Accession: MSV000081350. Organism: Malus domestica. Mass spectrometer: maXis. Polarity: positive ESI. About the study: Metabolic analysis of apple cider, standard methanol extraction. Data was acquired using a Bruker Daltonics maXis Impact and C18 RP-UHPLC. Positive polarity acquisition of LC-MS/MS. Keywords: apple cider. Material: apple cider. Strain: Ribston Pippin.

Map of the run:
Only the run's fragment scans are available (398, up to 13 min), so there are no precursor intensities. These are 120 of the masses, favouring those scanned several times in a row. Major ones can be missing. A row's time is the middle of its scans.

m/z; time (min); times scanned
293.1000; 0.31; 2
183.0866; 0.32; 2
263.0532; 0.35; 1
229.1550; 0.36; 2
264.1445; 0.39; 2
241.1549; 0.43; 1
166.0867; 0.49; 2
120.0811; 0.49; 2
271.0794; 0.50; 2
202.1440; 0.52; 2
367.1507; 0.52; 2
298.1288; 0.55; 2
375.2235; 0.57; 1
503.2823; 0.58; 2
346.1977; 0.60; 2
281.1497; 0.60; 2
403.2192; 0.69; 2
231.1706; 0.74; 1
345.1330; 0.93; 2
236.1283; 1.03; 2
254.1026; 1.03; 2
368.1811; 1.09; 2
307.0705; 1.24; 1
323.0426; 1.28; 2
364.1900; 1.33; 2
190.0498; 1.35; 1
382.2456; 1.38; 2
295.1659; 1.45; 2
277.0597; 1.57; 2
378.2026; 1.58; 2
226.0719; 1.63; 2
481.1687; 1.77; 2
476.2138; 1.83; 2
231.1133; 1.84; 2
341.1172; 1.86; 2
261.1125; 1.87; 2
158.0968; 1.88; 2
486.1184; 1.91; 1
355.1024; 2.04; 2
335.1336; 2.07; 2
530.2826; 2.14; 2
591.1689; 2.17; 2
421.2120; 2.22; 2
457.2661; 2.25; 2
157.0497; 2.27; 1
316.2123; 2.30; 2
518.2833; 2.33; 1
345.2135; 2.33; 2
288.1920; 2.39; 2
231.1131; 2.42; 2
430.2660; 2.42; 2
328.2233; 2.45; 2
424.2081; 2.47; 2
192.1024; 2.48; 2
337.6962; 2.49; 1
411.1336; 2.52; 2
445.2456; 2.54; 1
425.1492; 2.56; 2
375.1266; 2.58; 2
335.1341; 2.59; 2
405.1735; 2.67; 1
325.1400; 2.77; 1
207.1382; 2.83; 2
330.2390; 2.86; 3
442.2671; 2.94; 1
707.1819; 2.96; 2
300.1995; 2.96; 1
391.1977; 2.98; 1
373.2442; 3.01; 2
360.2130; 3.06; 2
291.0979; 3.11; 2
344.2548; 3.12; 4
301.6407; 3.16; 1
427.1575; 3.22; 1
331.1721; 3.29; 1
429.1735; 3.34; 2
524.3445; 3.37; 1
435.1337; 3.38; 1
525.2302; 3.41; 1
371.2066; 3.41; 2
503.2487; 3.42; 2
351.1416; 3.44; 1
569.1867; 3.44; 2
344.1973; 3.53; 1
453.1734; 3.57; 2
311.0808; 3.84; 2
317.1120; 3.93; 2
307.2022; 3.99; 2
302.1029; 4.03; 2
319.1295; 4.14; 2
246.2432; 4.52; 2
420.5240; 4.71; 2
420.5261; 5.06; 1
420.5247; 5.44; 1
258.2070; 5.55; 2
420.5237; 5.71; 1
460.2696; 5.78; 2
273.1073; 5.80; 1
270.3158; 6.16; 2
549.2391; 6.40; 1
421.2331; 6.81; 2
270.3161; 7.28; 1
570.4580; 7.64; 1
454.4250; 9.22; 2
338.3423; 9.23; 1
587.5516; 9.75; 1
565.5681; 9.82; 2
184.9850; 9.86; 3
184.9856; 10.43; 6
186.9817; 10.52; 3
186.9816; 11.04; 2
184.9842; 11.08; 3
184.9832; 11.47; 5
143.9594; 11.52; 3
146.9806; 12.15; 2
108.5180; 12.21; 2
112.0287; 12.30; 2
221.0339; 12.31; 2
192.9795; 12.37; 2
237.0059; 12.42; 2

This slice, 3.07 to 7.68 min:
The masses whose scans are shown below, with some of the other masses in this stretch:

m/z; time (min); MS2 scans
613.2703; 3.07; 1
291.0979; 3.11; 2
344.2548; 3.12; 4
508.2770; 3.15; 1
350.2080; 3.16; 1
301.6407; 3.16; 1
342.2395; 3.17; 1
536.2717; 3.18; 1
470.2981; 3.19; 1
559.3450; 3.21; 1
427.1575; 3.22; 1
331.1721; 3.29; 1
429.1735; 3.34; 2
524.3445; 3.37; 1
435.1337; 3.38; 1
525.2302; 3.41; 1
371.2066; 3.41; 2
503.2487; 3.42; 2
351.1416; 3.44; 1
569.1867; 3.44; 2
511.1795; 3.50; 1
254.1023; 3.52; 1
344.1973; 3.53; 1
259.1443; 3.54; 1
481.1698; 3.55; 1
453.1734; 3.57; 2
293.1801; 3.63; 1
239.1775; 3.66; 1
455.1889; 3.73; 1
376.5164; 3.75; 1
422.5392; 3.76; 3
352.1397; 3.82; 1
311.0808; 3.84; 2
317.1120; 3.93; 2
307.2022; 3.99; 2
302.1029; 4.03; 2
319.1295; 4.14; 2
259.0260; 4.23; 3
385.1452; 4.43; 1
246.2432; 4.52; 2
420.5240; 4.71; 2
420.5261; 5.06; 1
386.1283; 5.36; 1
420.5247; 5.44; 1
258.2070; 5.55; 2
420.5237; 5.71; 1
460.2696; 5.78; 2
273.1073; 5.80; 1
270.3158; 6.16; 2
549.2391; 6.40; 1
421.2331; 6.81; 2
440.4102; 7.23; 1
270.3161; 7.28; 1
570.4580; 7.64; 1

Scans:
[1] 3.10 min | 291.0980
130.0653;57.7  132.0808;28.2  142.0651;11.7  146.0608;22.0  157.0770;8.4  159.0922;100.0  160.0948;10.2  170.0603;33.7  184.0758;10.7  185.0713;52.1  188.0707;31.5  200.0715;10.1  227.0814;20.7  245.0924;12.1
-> Tentatively Malonyltryptophan, O=C(O)CC(=O)NC(Cc1c[nH]c2ccccc12)C(=O)O (C14H14N2O5, [M+H]+). Estimated probability 0.67.
Chance of each structure for C14H14N2O5 [M+H]+:
- 0.67 Malonyltryptophan, O=C(O)CC(=O)NC(Cc1c[nH]c2ccccc12)C(=O)O
- 0.33 not listed
Fragment ions:
- 245.0924: C13H13N2O3+
- 227.0814: C13H11N2O2+
- 200.0715: C12H10NO2+
- 188.0707: C11H10NO2+
- 185.0713: C11H9N2O+
- 184.0758: C12H10NO+
- 170.0603: C11H8NO+
- 159.0922: C10H11N2+
- 157.0770: C10H9N2+
- 146.0608: C9H8NO+
- 142.0651: C10H8N+
- 132.0808: C9H10N+
- 130.0653: C9H8N+

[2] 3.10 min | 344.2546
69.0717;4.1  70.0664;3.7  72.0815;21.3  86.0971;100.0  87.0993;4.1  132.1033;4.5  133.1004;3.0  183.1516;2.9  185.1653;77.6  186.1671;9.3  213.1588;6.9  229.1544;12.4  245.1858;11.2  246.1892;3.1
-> C17H34N3O4+; most likely C17H33N3O4 as [M+H]+. No structure assigned. Estimated probability 0.97.
Chance of each structure for C17H33N3O4 [M+H]+:
- 0.06 Val-Ile-Ile, CCC(C)C(NC(=O)C(NC(=O)C(N)C(C)C)C(C)CC)C(=O)O
- 0.04 Val-Ile-Leu, CCC(C)C(NC(=O)C(N)C(C)C)C(=O)NC(CC(C)C)C(=O)O
- 0.03 Val-Leu-Ile, CCC(C)C(NC(=O)C(CC(C)C)NC(=O)C(N)C(C)C)C(=O)O
- 0.87 not listed
Fragment ions:
- 245.1858: C12H25N2O3+
- 229.1544: C11H21N2O3+
- 185.1653: C10H21N2O+
- 86.0971: C5H12N+
- 72.0815: C4H10N+

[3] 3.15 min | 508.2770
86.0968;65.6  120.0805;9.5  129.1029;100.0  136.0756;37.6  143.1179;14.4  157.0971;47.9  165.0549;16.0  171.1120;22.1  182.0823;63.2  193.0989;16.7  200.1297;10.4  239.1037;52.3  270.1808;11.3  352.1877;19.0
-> C24H38N5O7+; most likely C24H37N5O7 as [M+H]+. No structure assigned. Estimated probability 0.97. Likely class: Polypeptides.
Fragment ions:
- 352.1877: C17H26N3O5+
- 270.1808: C13H24N3O3+
- 239.1037: C11H15N2O4+
- 182.0823: C9H12NO3+
- 165.0549: C9H9O3+
- 157.0971: C7H13N2O2+
- 143.1179: C7H15N2O+
- 136.0756: C8H10NO+
- 129.1029: C6H13N2O+
- 120.0805: C8H10N+
- 86.0968: C5H12N+

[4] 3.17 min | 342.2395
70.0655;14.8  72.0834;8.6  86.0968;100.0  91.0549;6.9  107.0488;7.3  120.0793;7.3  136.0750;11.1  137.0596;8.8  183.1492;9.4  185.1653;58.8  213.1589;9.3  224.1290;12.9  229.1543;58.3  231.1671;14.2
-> C17H32N3O4+; most likely C17H31N3O4 as [M+H]+. No structure assigned. Estimated probability 0.96.
Fragment ions:
- 229.1543: C11H21N2O3+
- 224.1290: C12H18NO3+
- 185.1653: C10H21N2O+
- 183.1492: C10H19N2O+
- 137.0596: C8H9O2+
- 136.0750: C8H10NO+
- 107.0488: C7H7O+
- 91.0549: C7H7+
- 86.0968: C5H12N+
- 70.0655: C4H8N+

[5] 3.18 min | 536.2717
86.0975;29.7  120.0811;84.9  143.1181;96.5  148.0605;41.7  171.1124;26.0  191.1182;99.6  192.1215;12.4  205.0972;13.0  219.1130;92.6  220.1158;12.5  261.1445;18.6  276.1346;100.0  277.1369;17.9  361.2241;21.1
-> C25H38N5O8+; most likely C25H37N5O8 as [M+H]+. No structure assigned. Estimated probability 1.00.
Chance of each structure for C25H37N5O8 [M+H]+:
- 0.06 CC(C)CC(NC(=O)CNC(=O)C(Cc1ccccc1)NC(=O)C(C)N)C(=O)NC(CCC(=O)O)C(=O)O (in silico)
- 0.05 CCC(C)C(NC(=O)CNC(=O)C(Cc1ccccc1)NC(=O)C(C)N)C(=O)NC(CCC(=O)O)C(=O)O (in silico)
- 0.89 not listed
Fragment ions:
- 276.1346: C14H18N3O3+
- 261.1445: C11H21N2O5+
- 219.1130: C12H15N2O2+
- 205.0972: C11H13N2O2+
- 191.1182: C11H15N2O+
- 171.1124: C8H15N2O2+
- 148.0605: C5H10NO4+
- 143.1181: C7H15N2O+
- 120.0811: C8H10N+
- 86.0975: C5H12N+

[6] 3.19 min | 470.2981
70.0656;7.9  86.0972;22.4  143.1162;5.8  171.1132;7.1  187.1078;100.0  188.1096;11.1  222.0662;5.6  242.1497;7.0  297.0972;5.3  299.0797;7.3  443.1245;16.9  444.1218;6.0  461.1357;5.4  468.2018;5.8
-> Ion formula probably C22H40N5O6+. Estimated probability 0.61.
Chance of each structure for C22H39N5O6 [M+H]+:
- 0.11 CCC(C)C(NC(=O)CNC(=O)C(N)CC(C)C)C(=O)N1CCCC1C(=O)NC(C)C(=O)O (in silico)
- 0.89 not listed
Fragment ions:
- 242.1497: C11H20N3O3+
- 222.0662: C13H8N3O+
- 187.1078: C8H15N2O3+
- 171.1132: C8H15N2O2+
- 86.0972: C5H12N+
- 70.0656: C4H8N+

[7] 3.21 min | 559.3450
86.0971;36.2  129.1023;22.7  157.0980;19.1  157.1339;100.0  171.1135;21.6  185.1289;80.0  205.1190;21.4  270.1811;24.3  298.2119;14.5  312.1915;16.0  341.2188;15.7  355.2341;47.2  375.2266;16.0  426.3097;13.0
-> C25H47N6O8+; most likely C25H46N6O8 as [M+H]+. No structure assigned. Estimated probability 0.98.
Fragment ions:
- 312.1915: C15H26N3O4+
- 270.1811: C13H24N3O3+
- 205.1190: C8H17N2O4+
- 185.1289: C9H17N2O2+
- 171.1135: C8H15N2O2+
- 157.1339: C8H17N2O+
- 157.0980: C7H13N2O2+
- 129.1023: C6H13N2O+
- 86.0971: C5H12N+

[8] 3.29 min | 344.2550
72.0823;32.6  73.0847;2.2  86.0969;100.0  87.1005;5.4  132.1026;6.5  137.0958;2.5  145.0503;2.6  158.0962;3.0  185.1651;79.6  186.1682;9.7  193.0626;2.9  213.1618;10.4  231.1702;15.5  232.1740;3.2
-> C17H34N3O4+; most likely C17H33N3O4 as [M+H]+. No structure assigned. Estimated probability 0.98.
Chance of each structure for C17H33N3O4 [M+H]+:
- 0.06 Val-Ile-Ile, CCC(C)C(NC(=O)C(NC(=O)C(N)C(C)C)C(C)CC)C(=O)O
- 0.04 Val-Ile-Leu, CCC(C)C(NC(=O)C(N)C(C)C)C(=O)NC(CC(C)C)C(=O)O
- 0.03 Val-Leu-Ile, CCC(C)C(NC(=O)C(CC(C)C)NC(=O)C(N)C(C)C)C(=O)O
- 0.87 not listed
Fragment ions:
- 231.1702: C11H23N2O3+
- 185.1651: C10H21N2O+
- 132.1026: C6H14NO2+
- 86.0969: C5H12N+

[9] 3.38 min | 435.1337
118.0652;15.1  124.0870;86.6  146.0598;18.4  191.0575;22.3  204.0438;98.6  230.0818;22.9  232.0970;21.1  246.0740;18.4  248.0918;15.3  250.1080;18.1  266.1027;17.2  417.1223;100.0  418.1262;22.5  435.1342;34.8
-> C19H23N4O6S+; most likely C19H22N4O6S as [M+H]+. No structure assigned. Estimated probability 0.93. Likely class: Benzene and substituted derivatives.
Fragment ions:
- 435.1342: precursor
- 417.1223: C19H21N4O5S+
- 266.1027: C13H16NO5+
- 250.1080: C13H16NO4+
- 248.0918: C13H14NO4+
- 232.0970: C13H14NO3+
- 204.0438: C6H10N3O3S+
- 191.0575: C8H7N4O2+
- 146.0598: C9H8NO+
- 124.0870: C6H10N3+
- 118.0652: C8H8N+

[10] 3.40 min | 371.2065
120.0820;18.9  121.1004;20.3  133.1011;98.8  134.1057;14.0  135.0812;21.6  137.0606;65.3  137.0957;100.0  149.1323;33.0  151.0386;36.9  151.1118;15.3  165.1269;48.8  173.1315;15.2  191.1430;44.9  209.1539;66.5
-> Losses from the precursor: C6H10O5 to 209.1539, C6H12O6 to 191.1430. By mass alone: 151.1118 C10H15O+, 149.1323 C11H17+, 137.0606 C8H9O2+, 135.0812 C9H11O+, 133.1011 C10H13+.

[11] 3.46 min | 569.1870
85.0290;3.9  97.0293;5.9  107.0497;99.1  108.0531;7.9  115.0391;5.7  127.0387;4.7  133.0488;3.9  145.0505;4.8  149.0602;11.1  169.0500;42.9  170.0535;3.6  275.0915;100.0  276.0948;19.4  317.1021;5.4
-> C26H33O14+; most likely C26H32O14 as [M+H]+. No structure assigned. Estimated probability 1.00. Likely class: Flavonoids.
Fragment ions:
- 317.1021: C17H17O6+
- 275.0915: C15H15O5+
- 169.0500: C8H9O4+
- 149.0602: C9H9O2+
- 145.0505: C6H9O4+
- 127.0387: C6H7O3+
- 115.0391: C5H7O3+
- 107.0497: C7H7O+
- 97.0293: C5H5O2+

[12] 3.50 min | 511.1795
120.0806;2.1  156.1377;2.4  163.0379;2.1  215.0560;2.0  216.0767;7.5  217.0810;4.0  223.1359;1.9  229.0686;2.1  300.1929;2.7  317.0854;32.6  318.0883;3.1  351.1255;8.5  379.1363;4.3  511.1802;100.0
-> C22H32NaO12+; most likely C22H32O12 as [M+Na]+. No structure assigned. Estimated probability 0.96.
Fragment ions:
- 511.1802: precursor
- 379.1363: C17H24NaO8+
- 317.0854: C11H18NaO9+
- 229.0686: C8H14NaO6+
- 216.0767: C11H13NaO3+•
- 215.0560: C9H11O6+
- 163.0379: C7H8NaO3+

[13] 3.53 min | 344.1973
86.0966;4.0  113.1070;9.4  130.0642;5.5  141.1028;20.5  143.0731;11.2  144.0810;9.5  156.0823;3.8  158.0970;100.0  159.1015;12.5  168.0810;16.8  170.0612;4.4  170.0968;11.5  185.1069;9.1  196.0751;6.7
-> C19H26N3O3+; most likely C19H25N3O3 as [M+H]+. No structure assigned. Estimated probability 0.99.
Chance of each structure for C19H25N3O3 [M+H]+:
- 0.08 CC(C)CC(NC(=O)C1Cc2c([nH]c3ccccc23)C(C)N1)C(=O)O (in silico)
- 0.05 CCC(C)C(NC(=O)C1Cc2c([nH]c3ccccc23)C(C)N1)C(=O)O (in silico)
- 0.87 not listed
Fragment ions:
- 185.1069: C12H13N2+
- 170.0968: C12H12N+
- 170.0612: C11H8NO+
- 168.0810: C12H10N+
- 158.0970: C11H12N+
- 144.0810: C10H10N+
- 143.0731: C10H9N+•
- 141.1028: C7H13N2O+
- 113.1070: C6H13N2+

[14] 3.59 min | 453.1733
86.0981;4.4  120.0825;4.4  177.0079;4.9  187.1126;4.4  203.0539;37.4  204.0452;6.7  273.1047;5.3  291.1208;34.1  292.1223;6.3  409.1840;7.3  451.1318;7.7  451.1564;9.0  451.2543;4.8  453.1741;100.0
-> Losses from the precursor: CO2 to 409.1840, C6H10O5 to 291.1208.

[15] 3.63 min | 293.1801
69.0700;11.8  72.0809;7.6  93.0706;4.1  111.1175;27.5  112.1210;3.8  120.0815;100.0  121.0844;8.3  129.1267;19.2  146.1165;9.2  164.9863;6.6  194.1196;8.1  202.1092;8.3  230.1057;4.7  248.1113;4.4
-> Ranked ion formulas (unconfirmed): C15H25N4S+, score 0.15. By mass alone: 120.0815 C8H10N+, 111.1175 C8H15+, 72.0809 C4H10N+, 69.0700 C5H9+. Possible markers: 120.0815 (phenylalanine immonium).

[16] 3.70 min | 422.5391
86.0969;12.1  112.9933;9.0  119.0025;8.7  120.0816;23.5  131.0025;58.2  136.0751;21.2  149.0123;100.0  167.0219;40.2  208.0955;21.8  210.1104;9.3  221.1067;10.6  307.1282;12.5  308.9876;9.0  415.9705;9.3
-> By mass alone: 120.0816 C8H10N+, 86.0969 C5H12N+. Possible markers: 120.0816 (phenylalanine immonium).

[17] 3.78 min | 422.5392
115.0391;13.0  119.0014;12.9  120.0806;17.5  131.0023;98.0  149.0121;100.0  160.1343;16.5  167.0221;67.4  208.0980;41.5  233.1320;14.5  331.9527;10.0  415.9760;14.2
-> By mass alone: 120.0806 C8H10N+, 115.0391 C5H7O3+. Possible markers: 120.0806 (phenylalanine immonium).

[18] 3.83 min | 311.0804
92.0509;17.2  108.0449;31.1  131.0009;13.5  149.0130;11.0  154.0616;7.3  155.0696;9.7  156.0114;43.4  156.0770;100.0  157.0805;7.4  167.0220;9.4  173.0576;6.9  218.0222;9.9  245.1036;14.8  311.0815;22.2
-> [M+H]+ of C12H14N4O4S, probably Sulfadimethoxine, COc1cc(NS(=O)(=O)c2ccc(N)cc2)nc(OC)n1. Estimated probability 0.78.
Chance of each structure for C12H14N4O4S [M+H]+:
- 0.78 Sulfadimethoxine, COc1cc(NS(=O)(=O)c2ccc(N)cc2)nc(OC)n1
- 0.09 sulphamoprine, COc1cc(OC)nc(NS(=O)(=O)c2ccc(N)cc2)n1
- 0.05 Sulfadoxine, COc1ncnc(NS(=O)(=O)c2ccc(N)cc2)c1OC
- 0.08 not listed
Fragment ions:
- 311.0815: precursor
- 245.1036: C12H13N4O2+
- 156.0770: C6H10N3O2+ (*Nc1cc(OC)nc(OC)n1)
- 156.0114: C6H6NO2S+ (*S(=O)(=O)c1ccc(N)cc1)
- 154.0616: C6H8N3O2+ (*Nc1cc(OC)nc(OC)n1)
- 108.0449: C6H6NO+

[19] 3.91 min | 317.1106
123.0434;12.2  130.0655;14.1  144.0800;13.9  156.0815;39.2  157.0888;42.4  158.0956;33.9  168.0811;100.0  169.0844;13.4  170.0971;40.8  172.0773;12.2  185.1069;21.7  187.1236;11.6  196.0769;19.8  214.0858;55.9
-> Probably not a sample metabolite as such: calcium adduct ion, CaC7H23N3O8+. Estimated probability 0.54.

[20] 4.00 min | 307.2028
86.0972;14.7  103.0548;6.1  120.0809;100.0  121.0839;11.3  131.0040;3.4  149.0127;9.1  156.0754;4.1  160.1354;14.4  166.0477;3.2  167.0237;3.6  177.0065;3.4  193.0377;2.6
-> Ranked ion formulas (unconfirmed): C17H27N2O3+, score 0.30. By mass alone: 120.0809 C8H10N+, 103.0548 C8H7+, 86.0972 C5H12N+. Possible markers: 120.0809 (phenylalanine immonium).

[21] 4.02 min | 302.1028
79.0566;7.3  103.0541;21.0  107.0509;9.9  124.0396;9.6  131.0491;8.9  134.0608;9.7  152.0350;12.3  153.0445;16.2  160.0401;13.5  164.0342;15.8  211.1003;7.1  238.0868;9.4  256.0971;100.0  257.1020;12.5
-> C16H16NO5+; most likely C16H15NO5 as [M+H]+. No structure assigned. Estimated probability 0.97.
Chance of each structure for C16H15NO5 [M+H]+:
- 0.14 O=C(O)c1ccc(O)c(NC(Cc2ccccc2)C(=O)O)c1
- 0.86 not listed
Fragment ions:
- 256.0971: C15H14NO3+
- 238.0868: C15H12NO2+
- 164.0342: C8H6NO3+
- 160.0401: C9H6NO2+
- 152.0350: C7H6NO3+
- 134.0608: C8H8NO+
- 131.0491: C9H7O+
- 124.0396: C6H6NO2+
- 103.0541: C8H7+

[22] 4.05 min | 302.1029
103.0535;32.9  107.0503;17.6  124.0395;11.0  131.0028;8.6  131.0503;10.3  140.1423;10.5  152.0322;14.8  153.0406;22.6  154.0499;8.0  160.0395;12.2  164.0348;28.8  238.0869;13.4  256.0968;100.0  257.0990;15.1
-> Ion formula probably C16H16NO5+. This scan alone may not settle the call. Estimated probability 0.74.
Fragment ions:
- 256.0968: C15H14NO3+
- 238.0869: C15H12NO2+
- 164.0348: C8H6NO3+
- 160.0395: C9H6NO2+
- 154.0499: C7H8NO3+
- 131.0503: C9H7O+
- 124.0395: C6H6NO2+
- 107.0503: C7H7O+
- 103.0535: C8H7+

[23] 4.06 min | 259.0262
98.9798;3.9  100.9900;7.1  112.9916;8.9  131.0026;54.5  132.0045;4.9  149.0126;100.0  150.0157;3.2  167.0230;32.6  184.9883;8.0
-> Reads as metal adduct ion. Estimated probability 0.82.

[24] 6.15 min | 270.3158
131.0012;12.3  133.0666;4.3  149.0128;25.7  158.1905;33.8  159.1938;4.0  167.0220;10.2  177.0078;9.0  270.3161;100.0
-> Composition C18H40N+; not identified further.

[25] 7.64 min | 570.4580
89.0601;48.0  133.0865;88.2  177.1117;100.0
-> C29H64NO9+; most likely C29H60O9 as [M+NH4]+. No structure assigned. Estimated probability 0.87.
Fragment ions:
- 177.1117: C8H17O4+
- 133.0865: C6H13O3+
- 89.0601: C4H9O2+

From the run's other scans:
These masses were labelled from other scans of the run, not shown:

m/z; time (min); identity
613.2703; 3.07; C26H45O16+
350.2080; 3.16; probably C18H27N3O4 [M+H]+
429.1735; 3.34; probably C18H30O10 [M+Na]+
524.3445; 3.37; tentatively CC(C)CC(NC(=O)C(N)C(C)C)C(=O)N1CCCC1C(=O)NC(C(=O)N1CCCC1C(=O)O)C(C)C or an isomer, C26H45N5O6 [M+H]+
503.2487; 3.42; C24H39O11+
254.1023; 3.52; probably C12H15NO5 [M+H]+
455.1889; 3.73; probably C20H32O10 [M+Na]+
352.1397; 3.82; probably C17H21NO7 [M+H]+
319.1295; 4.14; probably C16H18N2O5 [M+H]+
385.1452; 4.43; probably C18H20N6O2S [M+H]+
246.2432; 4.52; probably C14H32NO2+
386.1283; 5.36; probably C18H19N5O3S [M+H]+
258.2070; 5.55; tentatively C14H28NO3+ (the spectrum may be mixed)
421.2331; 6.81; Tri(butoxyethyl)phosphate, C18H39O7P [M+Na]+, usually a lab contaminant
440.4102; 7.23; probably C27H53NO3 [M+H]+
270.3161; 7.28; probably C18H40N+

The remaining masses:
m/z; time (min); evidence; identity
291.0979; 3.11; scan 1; tentatively Malonyltryptophan, C14H14N2O5 [M+H]+
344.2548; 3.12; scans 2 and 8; probably C17H33N3O4 [M+H]+
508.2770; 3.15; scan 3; probably C24H37N5O7 [M+H]+
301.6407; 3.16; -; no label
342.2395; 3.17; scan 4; probably C17H31N3O4 [M+H]+
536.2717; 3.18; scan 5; probably C25H37N5O8 [M+H]+
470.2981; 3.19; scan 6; tentatively C22H40N5O6+
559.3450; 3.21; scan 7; probably C25H46N6O8 [M+H]+
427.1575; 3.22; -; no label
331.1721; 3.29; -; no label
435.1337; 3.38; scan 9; probably C19H22N4O6S [M+H]+
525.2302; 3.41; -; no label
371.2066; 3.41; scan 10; no label
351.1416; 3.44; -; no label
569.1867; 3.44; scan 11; probably C26H32O14 [M+H]+
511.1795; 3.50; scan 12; probably C22H32O12 [M+Na]+
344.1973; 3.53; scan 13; probably C19H25N3O3 [M+H]+
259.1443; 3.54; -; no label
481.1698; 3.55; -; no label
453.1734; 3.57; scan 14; no label
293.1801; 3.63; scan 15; no label
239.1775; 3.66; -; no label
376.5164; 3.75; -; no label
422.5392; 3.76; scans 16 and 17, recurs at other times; no label (perhaps background, or a peak's tail)
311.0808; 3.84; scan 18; likely Sulfadimethoxine, C12H14N4O4S [M+H]+, often an added standard
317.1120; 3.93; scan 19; probably a calcium adduct ion
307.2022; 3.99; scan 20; no label
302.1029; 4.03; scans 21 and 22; probably C16H15NO5 [M+H]+
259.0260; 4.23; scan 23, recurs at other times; probably a metal adduct ion (perhaps background, or a peak's tail)
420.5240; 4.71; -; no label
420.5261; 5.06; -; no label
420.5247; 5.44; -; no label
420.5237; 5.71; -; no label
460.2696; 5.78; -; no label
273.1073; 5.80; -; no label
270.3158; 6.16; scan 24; probably C18H40N+
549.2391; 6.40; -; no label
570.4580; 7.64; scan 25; probably C29H60O9 [M+NH4]+